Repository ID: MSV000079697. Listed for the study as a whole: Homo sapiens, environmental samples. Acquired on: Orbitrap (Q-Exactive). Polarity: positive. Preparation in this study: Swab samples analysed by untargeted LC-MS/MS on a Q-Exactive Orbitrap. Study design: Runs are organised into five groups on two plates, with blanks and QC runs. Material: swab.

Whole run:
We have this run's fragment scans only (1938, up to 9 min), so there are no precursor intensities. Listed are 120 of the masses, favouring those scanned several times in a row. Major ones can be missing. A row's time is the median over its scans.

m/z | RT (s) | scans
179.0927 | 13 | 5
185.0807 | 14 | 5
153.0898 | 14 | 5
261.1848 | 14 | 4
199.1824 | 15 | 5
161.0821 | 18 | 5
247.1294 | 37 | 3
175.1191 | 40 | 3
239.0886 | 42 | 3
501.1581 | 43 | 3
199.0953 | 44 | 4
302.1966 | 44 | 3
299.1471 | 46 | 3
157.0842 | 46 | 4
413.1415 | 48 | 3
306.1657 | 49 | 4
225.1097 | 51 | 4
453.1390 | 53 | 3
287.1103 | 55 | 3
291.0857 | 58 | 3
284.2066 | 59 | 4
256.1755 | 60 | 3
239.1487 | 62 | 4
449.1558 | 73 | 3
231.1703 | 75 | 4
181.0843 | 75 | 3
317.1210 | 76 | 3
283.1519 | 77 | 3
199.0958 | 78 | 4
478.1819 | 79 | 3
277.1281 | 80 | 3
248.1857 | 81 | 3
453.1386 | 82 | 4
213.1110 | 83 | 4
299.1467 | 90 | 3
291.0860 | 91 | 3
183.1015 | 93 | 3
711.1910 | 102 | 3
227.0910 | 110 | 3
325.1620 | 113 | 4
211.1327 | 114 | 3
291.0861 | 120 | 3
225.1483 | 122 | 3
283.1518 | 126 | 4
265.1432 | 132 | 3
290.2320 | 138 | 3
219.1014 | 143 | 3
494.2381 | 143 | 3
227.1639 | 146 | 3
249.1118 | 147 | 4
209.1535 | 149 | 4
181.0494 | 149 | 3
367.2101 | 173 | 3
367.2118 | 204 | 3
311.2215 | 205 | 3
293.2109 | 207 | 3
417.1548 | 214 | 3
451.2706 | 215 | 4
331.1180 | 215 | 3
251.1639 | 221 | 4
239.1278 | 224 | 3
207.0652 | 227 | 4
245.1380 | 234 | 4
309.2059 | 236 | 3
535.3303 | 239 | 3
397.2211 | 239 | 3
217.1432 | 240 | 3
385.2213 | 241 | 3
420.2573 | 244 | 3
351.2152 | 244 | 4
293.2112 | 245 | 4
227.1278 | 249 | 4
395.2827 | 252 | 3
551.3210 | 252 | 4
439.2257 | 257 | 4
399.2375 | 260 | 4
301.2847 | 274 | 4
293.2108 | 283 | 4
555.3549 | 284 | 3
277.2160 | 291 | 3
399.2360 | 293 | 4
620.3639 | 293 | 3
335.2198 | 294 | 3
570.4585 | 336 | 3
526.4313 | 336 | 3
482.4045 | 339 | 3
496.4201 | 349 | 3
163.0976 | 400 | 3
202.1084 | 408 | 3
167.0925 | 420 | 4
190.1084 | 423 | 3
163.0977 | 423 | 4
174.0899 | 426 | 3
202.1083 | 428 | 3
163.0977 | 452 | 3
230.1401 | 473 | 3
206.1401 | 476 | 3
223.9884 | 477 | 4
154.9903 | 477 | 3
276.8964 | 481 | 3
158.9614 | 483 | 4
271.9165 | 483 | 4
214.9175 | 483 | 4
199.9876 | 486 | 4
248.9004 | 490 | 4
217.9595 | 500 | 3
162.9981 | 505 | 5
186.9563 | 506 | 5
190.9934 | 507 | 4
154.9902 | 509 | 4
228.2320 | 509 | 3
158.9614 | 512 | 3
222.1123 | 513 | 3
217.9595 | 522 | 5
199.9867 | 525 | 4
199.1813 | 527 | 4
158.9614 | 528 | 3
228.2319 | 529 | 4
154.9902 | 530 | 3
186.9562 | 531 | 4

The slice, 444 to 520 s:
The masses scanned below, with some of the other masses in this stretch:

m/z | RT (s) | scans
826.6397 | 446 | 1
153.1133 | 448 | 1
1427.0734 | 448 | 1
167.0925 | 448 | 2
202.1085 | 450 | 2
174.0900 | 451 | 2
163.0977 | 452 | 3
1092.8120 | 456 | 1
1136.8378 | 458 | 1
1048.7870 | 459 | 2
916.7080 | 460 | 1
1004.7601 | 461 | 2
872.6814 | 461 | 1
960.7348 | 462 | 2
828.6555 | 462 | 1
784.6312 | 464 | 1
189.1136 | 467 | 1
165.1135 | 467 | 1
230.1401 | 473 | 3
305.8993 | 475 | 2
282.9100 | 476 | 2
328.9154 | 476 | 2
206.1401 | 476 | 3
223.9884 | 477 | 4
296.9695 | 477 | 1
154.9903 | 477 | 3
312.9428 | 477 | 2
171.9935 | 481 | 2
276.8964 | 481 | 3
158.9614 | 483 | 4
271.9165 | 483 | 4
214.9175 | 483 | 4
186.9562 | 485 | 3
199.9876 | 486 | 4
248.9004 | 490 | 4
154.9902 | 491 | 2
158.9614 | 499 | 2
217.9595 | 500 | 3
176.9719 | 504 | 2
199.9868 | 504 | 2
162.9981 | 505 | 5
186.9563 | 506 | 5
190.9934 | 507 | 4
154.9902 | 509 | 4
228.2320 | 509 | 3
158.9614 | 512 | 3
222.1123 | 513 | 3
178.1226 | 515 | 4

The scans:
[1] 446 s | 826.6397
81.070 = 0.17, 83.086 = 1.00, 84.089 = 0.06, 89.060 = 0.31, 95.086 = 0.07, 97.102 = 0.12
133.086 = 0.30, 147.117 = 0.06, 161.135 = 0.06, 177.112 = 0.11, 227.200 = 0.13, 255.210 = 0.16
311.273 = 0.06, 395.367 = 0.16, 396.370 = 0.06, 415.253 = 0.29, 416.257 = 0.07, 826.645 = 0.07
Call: By mass alone: 147.117 C11H15+, 133.086 C6H13O3+, 97.102 C7H13+, 95.086 C7H11+, 89.060 C4H9O2+, 83.086 C6H11+, 81.070 C6H9+. Commonly read as 133.086 (polyethylene glycol unit), 89.060 (polyethylene glycol unit), though other structures fit.

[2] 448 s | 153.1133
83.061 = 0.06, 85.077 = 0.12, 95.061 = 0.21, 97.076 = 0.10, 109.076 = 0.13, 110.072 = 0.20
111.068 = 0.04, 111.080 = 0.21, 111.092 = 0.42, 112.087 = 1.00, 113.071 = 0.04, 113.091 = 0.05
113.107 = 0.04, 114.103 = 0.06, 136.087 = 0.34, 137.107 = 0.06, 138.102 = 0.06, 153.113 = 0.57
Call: The ion is C7H13N4+.
Assigned peaks:
  153.113: C7H13N4+ (precursor)
  136.087: C7H10N3+ loss of NH3
  114.103: C5H12N3+ loss of C2HN
  112.087: C5H10N3+ loss of C2H3N
  111.092: C6H11N2+ loss of CH2N2
  110.072: C5H8N3+ loss of C2H5N
  109.076: C6H9N2+ loss of CH4N2
  97.076: C5H9N2+ loss of C2H4N2
  95.061: C5H7N2+ loss of C2H6N2
  85.077: C4H9N2+ loss of C3H4N2
  83.061: C4H7N2+ loss of C3H6N2

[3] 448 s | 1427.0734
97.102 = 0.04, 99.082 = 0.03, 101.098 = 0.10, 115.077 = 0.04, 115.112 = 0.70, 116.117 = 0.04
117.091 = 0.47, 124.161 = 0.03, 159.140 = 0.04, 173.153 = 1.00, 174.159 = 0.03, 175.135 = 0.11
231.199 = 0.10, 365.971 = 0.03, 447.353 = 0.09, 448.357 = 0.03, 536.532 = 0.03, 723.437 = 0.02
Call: By mass alone: 173.153 C10H21O2+, 117.091 C6H13O2+, 115.112 C7H15O+.

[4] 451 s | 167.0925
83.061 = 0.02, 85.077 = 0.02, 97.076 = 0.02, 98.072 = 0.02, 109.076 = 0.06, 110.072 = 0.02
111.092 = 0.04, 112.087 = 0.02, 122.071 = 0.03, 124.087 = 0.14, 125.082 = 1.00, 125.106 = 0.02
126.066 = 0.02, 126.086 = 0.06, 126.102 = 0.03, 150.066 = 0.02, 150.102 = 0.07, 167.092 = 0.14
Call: Ion C7H11N4O+, likely [M+H]+ of C7H10N4O; structure open.
Chance of each structure for C7H10N4O [M+H]+:
  CC(=O)Nc1nc(C)nc(C)n1 (in silico): 0.06
  CC(=O)Nc1nnc(C)c(C)n1 (in silico): 0.05
  N-[6-(methylamino)pyrimidin-4-yl]acetamide, CNc1cc(NC(C)=O)ncn1: 0.04
  other: 0.85
Assigned peaks:
  167.092: C7H11N4O+ (precursor)
  125.082: C5H9N4+ loss of C2H2O
  124.087: C6H10N3+ loss of HNCO
  109.076: C6H9N2+ loss of CH2N2O

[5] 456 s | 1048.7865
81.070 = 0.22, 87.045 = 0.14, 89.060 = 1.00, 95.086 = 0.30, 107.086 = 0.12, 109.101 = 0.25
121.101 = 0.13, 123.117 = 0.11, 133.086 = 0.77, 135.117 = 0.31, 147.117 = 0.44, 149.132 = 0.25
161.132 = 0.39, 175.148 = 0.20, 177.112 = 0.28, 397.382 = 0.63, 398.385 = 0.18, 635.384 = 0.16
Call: By mass alone: 161.132 C12H17+, 149.132 C11H17+, 147.117 C11H15+, 135.117 C10H15+, 133.086 C6H13O3+, 123.117 C9H15+, 121.101 C9H13+, 109.101 C8H13+, 107.086 C8H11+, 95.086 C7H11+, 89.060 C4H9O2+, 87.045 C4H7O2+, 81.070 C6H9+. Commonly read as 133.086 (polyethylene glycol unit), 89.060 (polyethylene glycol unit), though other structures fit.

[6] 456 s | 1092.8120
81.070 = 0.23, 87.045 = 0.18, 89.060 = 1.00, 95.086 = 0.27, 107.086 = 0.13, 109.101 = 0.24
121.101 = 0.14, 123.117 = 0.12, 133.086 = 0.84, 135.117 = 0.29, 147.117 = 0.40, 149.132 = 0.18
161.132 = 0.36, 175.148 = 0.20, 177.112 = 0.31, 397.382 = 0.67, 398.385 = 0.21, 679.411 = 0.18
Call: By mass alone: 161.132 C12H17+, 149.132 C11H17+, 147.117 C11H15+, 135.117 C10H15+, 133.086 C6H13O3+, 123.117 C9H15+, 121.101 C9H13+, 109.101 C8H13+, 107.086 C8H11+, 95.086 C7H11+, 89.060 C4H9O2+, 87.045 C4H7O2+, 81.070 C6H9+. Commonly read as 133.086 (polyethylene glycol unit), 89.060 (polyethylene glycol unit), though other structures fit.

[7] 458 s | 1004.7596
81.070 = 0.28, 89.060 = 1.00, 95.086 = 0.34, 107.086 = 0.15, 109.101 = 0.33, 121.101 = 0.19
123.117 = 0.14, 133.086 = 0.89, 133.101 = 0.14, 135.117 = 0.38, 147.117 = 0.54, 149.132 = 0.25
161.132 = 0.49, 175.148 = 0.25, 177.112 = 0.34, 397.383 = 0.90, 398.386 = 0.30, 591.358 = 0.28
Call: By mass alone: 161.132 C12H17+, 149.132 C11H17+, 147.117 C11H15+, 135.117 C10H15+, 133.101 C10H13+, 133.086 C6H13O3+, 123.117 C9H15+, 121.101 C9H13+, 109.101 C8H13+, 107.086 C8H11+, 95.086 C7H11+, 89.060 C4H9O2+, 81.070 C6H9+. Commonly read as 133.086 (polyethylene glycol unit), 89.060 (polyethylene glycol unit), though other structures fit.

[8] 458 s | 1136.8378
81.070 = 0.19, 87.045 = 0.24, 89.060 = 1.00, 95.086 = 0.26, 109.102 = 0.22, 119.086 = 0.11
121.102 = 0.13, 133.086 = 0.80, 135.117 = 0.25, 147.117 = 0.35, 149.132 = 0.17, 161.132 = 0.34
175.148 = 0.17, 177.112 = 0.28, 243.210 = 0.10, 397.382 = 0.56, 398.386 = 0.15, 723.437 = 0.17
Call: By mass alone: 161.132 C12H17+, 149.132 C11H17+, 147.117 C11H15+, 135.117 C10H15+, 133.086 C6H13O3+, 121.102 C9H13+, 119.086 C9H11+, 109.102 C8H13+, 95.086 C7H11+, 89.060 C4H9O2+, 87.045 C4H7O2+, 81.070 C6H9+. Commonly read as 133.086 (polyethylene glycol unit), 89.060 (polyethylene glycol unit), though other structures fit.

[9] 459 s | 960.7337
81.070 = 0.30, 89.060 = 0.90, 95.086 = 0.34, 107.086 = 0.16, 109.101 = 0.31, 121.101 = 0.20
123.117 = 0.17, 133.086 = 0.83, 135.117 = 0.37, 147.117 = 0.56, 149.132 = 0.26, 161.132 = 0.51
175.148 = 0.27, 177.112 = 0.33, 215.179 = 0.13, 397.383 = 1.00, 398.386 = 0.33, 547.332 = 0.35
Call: By mass alone: 161.132 C12H17+, 149.132 C11H17+, 147.117 C11H15+, 135.117 C10H15+, 133.086 C6H13O3+, 123.117 C9H15+, 121.101 C9H13+, 109.101 C8H13+, 107.086 C8H11+, 95.086 C7H11+, 89.060 C4H9O2+, 81.070 C6H9+. Commonly read as 133.086 (polyethylene glycol unit), 89.060 (polyethylene glycol unit), though other structures fit.

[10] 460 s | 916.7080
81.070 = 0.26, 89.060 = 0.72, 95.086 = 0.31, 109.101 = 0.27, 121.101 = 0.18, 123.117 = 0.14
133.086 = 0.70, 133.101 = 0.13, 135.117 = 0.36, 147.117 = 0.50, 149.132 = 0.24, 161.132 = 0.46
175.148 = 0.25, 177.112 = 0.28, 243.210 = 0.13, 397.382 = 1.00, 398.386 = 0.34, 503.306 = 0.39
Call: By mass alone: 161.132 C12H17+, 149.132 C11H17+, 147.117 C11H15+, 135.117 C10H15+, 133.101 C10H13+, 133.086 C6H13O3+, 123.117 C9H15+, 121.101 C9H13+, 109.101 C8H13+, 95.086 C7H11+, 89.060 C4H9O2+, 81.070 C6H9+. Commonly read as 133.086 (polyethylene glycol unit), 89.060 (polyethylene glycol unit), though other structures fit.

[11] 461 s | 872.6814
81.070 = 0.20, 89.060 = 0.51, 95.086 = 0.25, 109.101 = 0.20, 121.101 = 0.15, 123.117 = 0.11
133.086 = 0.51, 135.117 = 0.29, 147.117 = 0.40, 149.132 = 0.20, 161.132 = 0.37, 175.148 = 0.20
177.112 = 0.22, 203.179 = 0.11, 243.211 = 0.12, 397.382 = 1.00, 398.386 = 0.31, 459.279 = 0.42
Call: By mass alone: 161.132 C12H17+, 149.132 C11H17+, 147.117 C11H15+, 135.117 C10H15+, 133.086 C6H13O3+, 123.117 C9H15+, 121.101 C9H13+, 109.101 C8H13+, 95.086 C7H11+, 89.060 C4H9O2+, 81.070 C6H9+. Commonly read as 133.086 (polyethylene glycol unit), 89.060 (polyethylene glycol unit), though other structures fit.

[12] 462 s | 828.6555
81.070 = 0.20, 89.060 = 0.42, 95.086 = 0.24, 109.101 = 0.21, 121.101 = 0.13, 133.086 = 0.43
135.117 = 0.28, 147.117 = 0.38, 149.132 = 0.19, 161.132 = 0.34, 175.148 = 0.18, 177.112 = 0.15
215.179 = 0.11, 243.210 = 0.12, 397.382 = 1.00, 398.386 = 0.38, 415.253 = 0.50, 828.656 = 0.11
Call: By mass alone: 161.132 C12H17+, 149.132 C11H17+, 147.117 C11H15+, 135.117 C10H15+, 133.086 C6H13O3+, 121.101 C9H13+, 109.101 C8H13+, 95.086 C7H11+, 89.060 C4H9O2+, 81.070 C6H9+. Commonly read as 133.086 (polyethylene glycol unit), 89.060 (polyethylene glycol unit), though other structures fit.

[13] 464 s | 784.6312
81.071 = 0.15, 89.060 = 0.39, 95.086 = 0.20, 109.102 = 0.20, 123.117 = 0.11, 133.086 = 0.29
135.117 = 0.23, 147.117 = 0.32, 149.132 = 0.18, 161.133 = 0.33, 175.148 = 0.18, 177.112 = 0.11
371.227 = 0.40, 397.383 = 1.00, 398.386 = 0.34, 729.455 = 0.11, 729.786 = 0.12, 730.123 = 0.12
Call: By mass alone: 161.133 C12H17+, 149.132 C11H17+, 147.117 C11H15+, 135.117 C10H15+, 133.086 C6H13O3+, 123.117 C9H15+, 109.102 C8H13+, 95.086 C7H11+, 89.060 C4H9O2+. Commonly read as 133.086 (polyethylene glycol unit), 89.060 (polyethylene glycol unit), though other structures fit.

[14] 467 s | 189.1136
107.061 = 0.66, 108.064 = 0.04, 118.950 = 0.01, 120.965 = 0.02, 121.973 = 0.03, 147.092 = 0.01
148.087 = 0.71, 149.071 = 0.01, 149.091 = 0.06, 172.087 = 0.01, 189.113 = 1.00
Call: The ion is C10H13N4+.
Assigned peaks:
  189.113: C10H13N4+ (precursor)
  148.087: C8H10N3+ loss of C2H3N
  107.061: C6H7N2+ loss of C4H6N2

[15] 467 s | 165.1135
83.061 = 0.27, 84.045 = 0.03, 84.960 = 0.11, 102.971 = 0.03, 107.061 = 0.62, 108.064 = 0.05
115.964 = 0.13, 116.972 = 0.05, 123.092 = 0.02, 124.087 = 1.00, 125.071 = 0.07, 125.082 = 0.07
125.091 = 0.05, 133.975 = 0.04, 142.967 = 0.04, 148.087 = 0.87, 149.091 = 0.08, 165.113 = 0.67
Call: The ion is C8H13N4+.
Assigned peaks:
  165.113: C8H13N4+ (precursor)
  148.087: C8H10N3+ loss of NH3
  125.082: C5H9N4+ loss of C3H4
  124.087: C6H10N3+ loss of C2H3N
  107.061: C6H7N2+ loss of C2H6N2
  83.061: C4H7N2+ loss of C4H6N2

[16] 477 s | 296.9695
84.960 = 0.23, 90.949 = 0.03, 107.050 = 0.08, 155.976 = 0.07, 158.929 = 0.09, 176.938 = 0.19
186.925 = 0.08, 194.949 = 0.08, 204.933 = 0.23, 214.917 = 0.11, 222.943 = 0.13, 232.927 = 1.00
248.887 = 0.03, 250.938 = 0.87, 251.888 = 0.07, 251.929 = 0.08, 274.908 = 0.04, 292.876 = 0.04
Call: Likely inorganic or metal-containing ion.

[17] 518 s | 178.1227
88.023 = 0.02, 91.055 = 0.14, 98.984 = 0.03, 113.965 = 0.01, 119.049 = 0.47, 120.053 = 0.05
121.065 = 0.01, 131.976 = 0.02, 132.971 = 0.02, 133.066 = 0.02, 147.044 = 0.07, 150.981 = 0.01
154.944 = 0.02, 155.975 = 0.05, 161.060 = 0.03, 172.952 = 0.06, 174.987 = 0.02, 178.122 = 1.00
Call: The ion is C11H16NO+.
Assigned peaks:
  178.122: C11H16NO+ (precursor)
  119.049: C8H7O+ loss of C3H9N
  91.055: C7H7+ loss of C4H9NO

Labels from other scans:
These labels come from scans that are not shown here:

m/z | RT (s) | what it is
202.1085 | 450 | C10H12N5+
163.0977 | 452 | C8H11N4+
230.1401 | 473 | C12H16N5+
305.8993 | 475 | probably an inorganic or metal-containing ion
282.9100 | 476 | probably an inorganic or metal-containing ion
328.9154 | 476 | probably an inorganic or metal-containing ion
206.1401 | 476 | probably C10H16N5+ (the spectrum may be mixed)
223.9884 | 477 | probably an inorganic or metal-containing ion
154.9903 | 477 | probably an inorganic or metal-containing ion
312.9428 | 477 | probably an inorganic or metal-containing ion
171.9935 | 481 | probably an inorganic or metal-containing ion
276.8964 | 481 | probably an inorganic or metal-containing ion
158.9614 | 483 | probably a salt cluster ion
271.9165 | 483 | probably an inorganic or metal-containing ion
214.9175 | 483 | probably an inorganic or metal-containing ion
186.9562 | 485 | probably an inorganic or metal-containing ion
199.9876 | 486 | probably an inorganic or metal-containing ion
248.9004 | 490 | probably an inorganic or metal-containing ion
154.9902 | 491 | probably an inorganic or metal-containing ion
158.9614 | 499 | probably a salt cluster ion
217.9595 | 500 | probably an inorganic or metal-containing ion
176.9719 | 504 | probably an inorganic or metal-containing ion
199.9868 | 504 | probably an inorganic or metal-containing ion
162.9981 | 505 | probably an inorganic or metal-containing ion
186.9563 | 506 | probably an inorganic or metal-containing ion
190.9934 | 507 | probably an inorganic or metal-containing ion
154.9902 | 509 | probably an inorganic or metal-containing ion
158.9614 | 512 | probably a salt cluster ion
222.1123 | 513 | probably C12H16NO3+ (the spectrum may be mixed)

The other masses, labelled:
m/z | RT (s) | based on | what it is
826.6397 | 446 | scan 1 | not assigned
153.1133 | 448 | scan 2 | C7H13N4+
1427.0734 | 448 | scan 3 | not assigned
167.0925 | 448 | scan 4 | probably C7H10N4O [M+H]+
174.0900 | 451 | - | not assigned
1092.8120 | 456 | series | probably an ethoxylated polymer, one of a series 44.026 Da apart in neutral mass
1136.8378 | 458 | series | probably an ethoxylated polymer, one of a series 44.026 Da apart in neutral mass
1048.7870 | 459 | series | probably an ethoxylated polymer, one of a series 44.026 Da apart in neutral mass
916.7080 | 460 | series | probably an ethoxylated polymer, one of a series 44.026 Da apart in neutral mass
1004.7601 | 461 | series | probably an ethoxylated polymer, one of a series 44.026 Da apart in neutral mass
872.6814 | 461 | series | probably an ethoxylated polymer, one of a series 44.026 Da apart in neutral mass
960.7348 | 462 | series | probably an ethoxylated polymer, one of a series 44.026 Da apart in neutral mass
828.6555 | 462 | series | probably an ethoxylated polymer, one of a series 44.026 Da apart in neutral mass
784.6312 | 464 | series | probably an ethoxylated polymer, one of a series 44.026 Da apart in neutral mass
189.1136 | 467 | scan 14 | C10H13N4+
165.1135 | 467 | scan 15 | C8H13N4+
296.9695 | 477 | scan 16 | probably an inorganic or metal-containing ion
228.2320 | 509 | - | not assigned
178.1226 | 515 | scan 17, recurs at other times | C11H16NO+ (perhaps background, or a peak's tail)